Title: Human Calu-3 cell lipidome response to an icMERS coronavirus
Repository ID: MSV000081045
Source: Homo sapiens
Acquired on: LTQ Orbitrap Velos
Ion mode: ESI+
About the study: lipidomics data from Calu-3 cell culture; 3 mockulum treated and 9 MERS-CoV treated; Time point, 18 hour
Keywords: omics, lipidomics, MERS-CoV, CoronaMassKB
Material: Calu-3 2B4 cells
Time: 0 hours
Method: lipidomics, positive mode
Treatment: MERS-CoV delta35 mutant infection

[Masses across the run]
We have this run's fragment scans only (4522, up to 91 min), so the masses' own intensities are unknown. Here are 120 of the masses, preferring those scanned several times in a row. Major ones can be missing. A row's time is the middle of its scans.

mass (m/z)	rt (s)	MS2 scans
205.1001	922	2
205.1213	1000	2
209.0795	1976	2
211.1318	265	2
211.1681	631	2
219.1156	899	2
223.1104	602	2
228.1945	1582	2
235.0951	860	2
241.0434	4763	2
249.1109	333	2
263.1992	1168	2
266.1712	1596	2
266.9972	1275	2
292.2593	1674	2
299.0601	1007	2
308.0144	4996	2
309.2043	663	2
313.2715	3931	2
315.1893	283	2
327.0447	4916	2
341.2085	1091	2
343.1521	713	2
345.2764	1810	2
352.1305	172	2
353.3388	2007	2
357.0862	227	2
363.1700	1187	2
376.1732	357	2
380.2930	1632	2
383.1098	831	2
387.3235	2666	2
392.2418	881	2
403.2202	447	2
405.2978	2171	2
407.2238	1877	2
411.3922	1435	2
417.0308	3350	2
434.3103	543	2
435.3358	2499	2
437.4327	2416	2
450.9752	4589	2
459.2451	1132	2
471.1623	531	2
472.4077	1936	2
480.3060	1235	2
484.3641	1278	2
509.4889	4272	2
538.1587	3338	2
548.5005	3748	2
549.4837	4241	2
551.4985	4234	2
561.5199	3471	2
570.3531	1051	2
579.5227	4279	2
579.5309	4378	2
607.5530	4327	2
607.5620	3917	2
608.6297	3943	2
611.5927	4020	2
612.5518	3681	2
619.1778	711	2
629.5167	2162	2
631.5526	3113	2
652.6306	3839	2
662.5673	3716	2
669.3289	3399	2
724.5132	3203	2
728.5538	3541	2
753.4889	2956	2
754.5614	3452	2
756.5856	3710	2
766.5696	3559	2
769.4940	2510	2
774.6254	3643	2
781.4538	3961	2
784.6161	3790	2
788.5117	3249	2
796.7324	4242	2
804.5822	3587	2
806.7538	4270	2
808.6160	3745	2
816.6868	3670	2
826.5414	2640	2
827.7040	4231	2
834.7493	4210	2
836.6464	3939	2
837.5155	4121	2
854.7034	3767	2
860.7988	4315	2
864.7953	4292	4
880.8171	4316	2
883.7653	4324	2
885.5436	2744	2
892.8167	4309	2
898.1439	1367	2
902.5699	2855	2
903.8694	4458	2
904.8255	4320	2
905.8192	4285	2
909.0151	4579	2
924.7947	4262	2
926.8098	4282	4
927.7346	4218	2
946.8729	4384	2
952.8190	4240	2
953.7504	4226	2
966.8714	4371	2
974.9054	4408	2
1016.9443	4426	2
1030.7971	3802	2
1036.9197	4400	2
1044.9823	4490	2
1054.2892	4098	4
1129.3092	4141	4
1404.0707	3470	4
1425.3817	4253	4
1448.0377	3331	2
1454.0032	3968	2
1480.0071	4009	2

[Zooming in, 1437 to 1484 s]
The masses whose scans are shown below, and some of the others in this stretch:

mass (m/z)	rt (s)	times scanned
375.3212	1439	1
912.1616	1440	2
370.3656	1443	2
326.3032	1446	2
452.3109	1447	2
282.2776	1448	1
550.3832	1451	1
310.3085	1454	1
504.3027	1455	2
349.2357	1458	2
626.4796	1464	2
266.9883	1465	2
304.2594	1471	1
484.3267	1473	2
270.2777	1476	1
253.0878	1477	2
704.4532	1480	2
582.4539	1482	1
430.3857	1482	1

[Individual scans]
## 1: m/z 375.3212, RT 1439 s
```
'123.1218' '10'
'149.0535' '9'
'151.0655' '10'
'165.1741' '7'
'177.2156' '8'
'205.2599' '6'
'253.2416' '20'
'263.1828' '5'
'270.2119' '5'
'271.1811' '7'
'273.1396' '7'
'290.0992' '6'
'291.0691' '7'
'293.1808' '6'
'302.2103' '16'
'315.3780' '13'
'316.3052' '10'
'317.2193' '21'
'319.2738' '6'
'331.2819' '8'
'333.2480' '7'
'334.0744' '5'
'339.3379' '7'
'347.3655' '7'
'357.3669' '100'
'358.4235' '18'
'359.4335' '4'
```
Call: Tentative composition C23H44NaO2+. This ion alone may not settle the call.

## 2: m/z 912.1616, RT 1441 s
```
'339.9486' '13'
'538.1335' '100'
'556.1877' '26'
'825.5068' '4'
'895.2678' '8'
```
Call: [M+H]+ of C27H44N7O20P3S; best candidate, uncertain: 3-Hydroxy-3-methylglutaryl-CoA, CC(O)(CC(=O)O)CC(=O)SCCNC(=O)CCNC(=O)C(O)C(C)(C)COP(=O)(O)OP(=O)(O)OCC1OC(n2cnc3c(N)ncnc32)C(O)C1OP(=O)(O)O. A better scan would help confirm this.
Structure candidates for C27H44N7O20P3S [M+H]+, most likely first: 3-Hydroxy-3-methylglutaryl-CoA, CC(O)(CC(=O)O)CC(=O)SCCNC(=O)CCNC(=O)C(O)C(C)(C)COP(=O)(O)OP(=O)(O)OCC1OC(n2cnc3c(N)ncnc32)C(O)C1OP(=O)(O)O, p=0.51; 3-Hydroxyadipyl-CoA, CC(C)(COP(=O)(O)OP(=O)(O)OCC1OC(n2cnc3c(N)ncnc32)C(O)C1OP(=O)(O)O)C(O)C(=O)NCCC(=O)NCCSC(=O)CC(O)CCC(=O)O, p=0.07; 2-hydroxyadipoyl-CoA, CC(C)(COP(=O)(O)OP(=O)(O)OCC1OC(n2cnc3c(N)ncnc32)C(O)C1OP(=O)(O)O)C(O)C(=O)NCCC(=O)NCCSC(=O)C(O)CCCC(=O)O, p=0.03; CC(O)(CCC(=O)SCCNC(=O)CCNC(=O)C(O)C(C)(C)COP(=O)(O)OP(=O)(O)OCC1OC(n2cnc3c(N)ncnc32)C(O)C1OP(=O)(O)O)C(=O)O, p=0.03; not listed, p=0.36

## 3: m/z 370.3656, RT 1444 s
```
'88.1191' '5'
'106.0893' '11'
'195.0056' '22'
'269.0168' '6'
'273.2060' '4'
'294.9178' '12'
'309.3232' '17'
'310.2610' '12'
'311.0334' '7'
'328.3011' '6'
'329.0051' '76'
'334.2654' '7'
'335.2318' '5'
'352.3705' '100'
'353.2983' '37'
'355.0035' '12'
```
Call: Tentative composition C23H48NO2+. Some main peaks are unassigned, so the spectrum may be mixed.

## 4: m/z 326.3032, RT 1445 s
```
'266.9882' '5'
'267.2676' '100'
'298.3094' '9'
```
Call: Ion formula C20H40NO2+; adduct and structure open.
Peak assignments: 267.2676 C18H35O+ (loss of C2H5NO); 298.3094 C19H40NO+ (loss of CO)

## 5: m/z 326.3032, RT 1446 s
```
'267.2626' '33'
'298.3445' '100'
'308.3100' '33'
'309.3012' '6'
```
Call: Tentative composition C20H40NO2+. A better scan would help confirm this. Some main peaks are unassigned, so the spectrum may be mixed.

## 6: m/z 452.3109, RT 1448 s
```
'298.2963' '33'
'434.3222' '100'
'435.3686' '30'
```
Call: Ion formula C22H47NO6P+; adduct and structure open. A better scan would help confirm this. Some main peaks are unassigned, so the spectrum may be mixed.

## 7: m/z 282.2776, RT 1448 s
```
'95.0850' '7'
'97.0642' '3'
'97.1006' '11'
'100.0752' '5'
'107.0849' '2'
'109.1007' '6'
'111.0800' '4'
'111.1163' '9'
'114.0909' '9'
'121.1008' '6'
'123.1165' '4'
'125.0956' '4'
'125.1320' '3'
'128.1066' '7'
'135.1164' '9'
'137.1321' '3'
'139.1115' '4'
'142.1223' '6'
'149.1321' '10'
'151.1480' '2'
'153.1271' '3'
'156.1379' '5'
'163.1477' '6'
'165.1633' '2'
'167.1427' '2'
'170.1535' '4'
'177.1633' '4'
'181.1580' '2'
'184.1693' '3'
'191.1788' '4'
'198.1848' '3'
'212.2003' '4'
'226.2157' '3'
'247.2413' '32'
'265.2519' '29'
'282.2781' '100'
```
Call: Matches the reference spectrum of FA 18:1 amide: C18H35NO, ion [M+H]+.
Peak assignments: 95.0850 C7H11+ (loss of C11H25NO); 97.0642 C6H9O+ (loss of C12H27N); 97.1006 C7H13+ (loss of C11H23NO); 100.0752 C5H10NO+ (loss of C13H26); 107.0849 C8H11+; 109.1007 C8H13+ (loss of C10H23NO); 111.0800 C7H11O+ (loss of C11H25N); 111.1163 C8H15+ (loss of C10H21NO); 114.0909 C6H12NO+ (loss of C12H24); 121.1008 C9H13+; 123.1165 C9H15+ (loss of C9H21NO); 125.0956 C8H13O+ (loss of C10H23N); 125.1320 C9H17+ (loss of C9H19NO); 128.1066 C7H14NO+ (loss of C11H22); 135.1164 C10H15+; 137.1321 C10H17+ (loss of C8H19NO); 139.1115 C9H15O+ (loss of C9H21N); 142.1223 C8H16NO+ (loss of C10H20); 149.1321 C11H17+; 151.1480 C11H19+ (loss of C7H17NO); 153.1271 C10H17O+ (loss of C8H19N); 156.1379 C9H18NO+ (loss of C9H18); 165.1633 C12H21+ (loss of C6H15NO); 167.1427 C11H19O+ (loss of C7H17N); 170.1535 C10H20NO+ (loss of C8H16); 181.1580 C12H21O+ (loss of C6H15N); 184.1693 C11H22NO+ (loss of C7H14); 198.1848 C12H24NO+ (loss of C6H12); 212.2003 C13H26NO+ (loss of C5H10); 226.2157 C14H28NO+ (loss of C4H8); 247.2413 C18H31+ (loss of H2O + NH3); 265.2519 C18H33O+ (loss of NH3); 282.2781 C18H36NO+ (precursor)

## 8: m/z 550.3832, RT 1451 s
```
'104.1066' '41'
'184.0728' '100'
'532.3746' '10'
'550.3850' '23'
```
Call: Lipid: LPC 20:1 (C28H56NO7P, [M+H]+). Double-bond position and branching are not determined.
Peak assignments: 104.1066 C5H14NO+; 184.0728 C5H15NO4P+; 532.3746 C28H55NO6P+ (loss of H2O); 550.3850 C28H57NO7P+ (precursor)

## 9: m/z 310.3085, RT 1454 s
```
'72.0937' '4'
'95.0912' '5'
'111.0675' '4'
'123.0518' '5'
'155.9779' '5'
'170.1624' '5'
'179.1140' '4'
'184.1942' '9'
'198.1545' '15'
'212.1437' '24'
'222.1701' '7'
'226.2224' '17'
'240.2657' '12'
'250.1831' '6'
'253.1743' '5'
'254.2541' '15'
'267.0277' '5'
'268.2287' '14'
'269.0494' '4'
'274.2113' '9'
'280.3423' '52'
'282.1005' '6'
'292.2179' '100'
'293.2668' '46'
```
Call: Tentative composition C20H40NO+. A better scan would help confirm this. Some main peaks are unassigned, so the spectrum may be mixed.

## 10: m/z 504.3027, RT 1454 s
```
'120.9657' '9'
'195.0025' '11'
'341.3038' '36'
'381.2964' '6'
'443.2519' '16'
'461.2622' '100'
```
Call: [M+Na]+ of LPE 18:0, C23H48NO7P; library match, given at the level the spectrum supports. The spectrum gives chain length, not branching or attachment site. (lysophosphatidylethanolamine).
Peak assignments: 195.0025 C3H9NaO6P+; 341.3038 C21H41O3+ (loss of C2H7NNaO4P); 381.2964 C21H42NaO4+ (loss of C2H6NO3P); 443.2519 C21H41NaO6P+ (loss of C2H7NO); 461.2622 C21H43NaO7P+ (loss of C2H5N)

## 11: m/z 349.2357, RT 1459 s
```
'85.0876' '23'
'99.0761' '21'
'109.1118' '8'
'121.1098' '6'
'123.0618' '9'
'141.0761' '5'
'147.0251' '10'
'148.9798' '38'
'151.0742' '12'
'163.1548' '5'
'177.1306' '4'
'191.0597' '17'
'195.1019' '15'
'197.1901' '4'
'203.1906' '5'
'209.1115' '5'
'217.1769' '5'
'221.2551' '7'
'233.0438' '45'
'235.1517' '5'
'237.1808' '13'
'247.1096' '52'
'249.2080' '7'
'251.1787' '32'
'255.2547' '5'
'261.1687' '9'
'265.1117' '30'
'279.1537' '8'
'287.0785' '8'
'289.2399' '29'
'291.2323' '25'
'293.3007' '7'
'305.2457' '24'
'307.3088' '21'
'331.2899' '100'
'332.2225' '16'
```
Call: Tentative composition C21H33O4+. Some main peaks are unassigned, so the spectrum may be mixed.

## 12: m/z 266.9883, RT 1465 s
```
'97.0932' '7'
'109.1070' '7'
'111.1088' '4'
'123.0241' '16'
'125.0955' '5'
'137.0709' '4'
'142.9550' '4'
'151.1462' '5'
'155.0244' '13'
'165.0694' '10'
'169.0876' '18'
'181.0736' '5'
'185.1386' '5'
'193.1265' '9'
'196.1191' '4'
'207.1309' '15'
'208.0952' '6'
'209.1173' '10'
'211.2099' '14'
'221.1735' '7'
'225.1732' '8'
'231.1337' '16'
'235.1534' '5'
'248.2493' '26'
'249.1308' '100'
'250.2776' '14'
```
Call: Likely inorganic or metal-containing ion. A better scan would help confirm this.

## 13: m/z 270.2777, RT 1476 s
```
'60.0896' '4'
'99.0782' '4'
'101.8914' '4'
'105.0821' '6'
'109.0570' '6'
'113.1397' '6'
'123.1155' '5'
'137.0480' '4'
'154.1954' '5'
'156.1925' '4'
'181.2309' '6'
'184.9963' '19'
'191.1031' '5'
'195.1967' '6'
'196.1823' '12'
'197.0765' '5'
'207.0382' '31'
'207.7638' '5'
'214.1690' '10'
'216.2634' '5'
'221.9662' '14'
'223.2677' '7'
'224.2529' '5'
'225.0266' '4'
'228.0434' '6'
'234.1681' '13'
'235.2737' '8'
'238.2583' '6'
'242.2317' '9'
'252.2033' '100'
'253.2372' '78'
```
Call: Tentative composition C17H36NO+.

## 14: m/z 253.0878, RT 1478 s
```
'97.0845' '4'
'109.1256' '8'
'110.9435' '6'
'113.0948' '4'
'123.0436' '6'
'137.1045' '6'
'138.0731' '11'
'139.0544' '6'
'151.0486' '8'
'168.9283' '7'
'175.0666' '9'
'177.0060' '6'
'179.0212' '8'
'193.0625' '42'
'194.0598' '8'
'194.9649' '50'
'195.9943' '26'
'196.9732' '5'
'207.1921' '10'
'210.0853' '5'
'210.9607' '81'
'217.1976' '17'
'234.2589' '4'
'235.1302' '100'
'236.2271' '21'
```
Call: Fragments with one fitting formula: 139.0544 C11H7+, 123.0436 C7H7O2+.

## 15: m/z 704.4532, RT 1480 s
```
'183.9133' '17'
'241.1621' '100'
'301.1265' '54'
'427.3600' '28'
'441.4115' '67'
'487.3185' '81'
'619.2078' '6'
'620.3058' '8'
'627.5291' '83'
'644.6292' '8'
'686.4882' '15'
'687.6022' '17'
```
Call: Tentative composition C36H66NO12+. A better scan would help confirm this.

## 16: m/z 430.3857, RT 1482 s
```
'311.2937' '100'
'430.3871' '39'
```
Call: Ion formula C25H52NO4+; adduct and structure open.
Structure candidates for C25H52NO4 [M]+, most likely first: bis(2-hydroxyethyl)-methyl-(2-octadecanoyloxyethyl)azanium, CCCCCCCCCCCCCCCCCC(=O)OCC[N+](C)(CCO)CCO, p=0.19; not listed, p=0.81
Peak assignments: 311.2937 C20H39O2+ (loss of C5H13NO2); 430.3871 C25H52NO4+ (precursor)

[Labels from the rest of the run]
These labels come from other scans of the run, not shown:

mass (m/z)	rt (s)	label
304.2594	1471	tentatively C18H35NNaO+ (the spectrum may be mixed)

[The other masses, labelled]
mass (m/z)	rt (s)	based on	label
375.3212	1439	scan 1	tentatively C23H44NaO2+
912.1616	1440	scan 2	tentatively 3-Hydroxy-3-methylglutaryl-CoA, C27H44N7O20P3S [M+H]+
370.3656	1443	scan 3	tentatively C23H48NO2+ (the spectrum may be mixed)
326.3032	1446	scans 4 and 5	C20H40NO2+
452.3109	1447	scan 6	probably C22H47NO6P+ (the spectrum may be mixed)
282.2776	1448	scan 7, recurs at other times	putatively FA 18:1 amide, C18H35NO [M+H]+, usually a lab contaminant (perhaps background, or a peak's tail)
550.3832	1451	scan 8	LPC 20:1, C28H56NO7P [M+H]+
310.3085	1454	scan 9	tentatively C20H40NO+ (the spectrum may be mixed)
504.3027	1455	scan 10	putatively LPE 18:0, C23H48NO7P [M+Na]+
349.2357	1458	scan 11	tentatively C21H33O4+ (the spectrum may be mixed)
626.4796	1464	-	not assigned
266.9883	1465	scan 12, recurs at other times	probably an inorganic or metal-containing ion (perhaps background, or a peak's tail)
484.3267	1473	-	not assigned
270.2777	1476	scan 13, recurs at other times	tentatively C17H36NO+ (perhaps background, or a peak's tail)
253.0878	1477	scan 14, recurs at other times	not assigned (perhaps background, or a peak's tail)
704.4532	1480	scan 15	tentatively C36H66NO12+
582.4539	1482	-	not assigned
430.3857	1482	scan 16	C25H52NO4+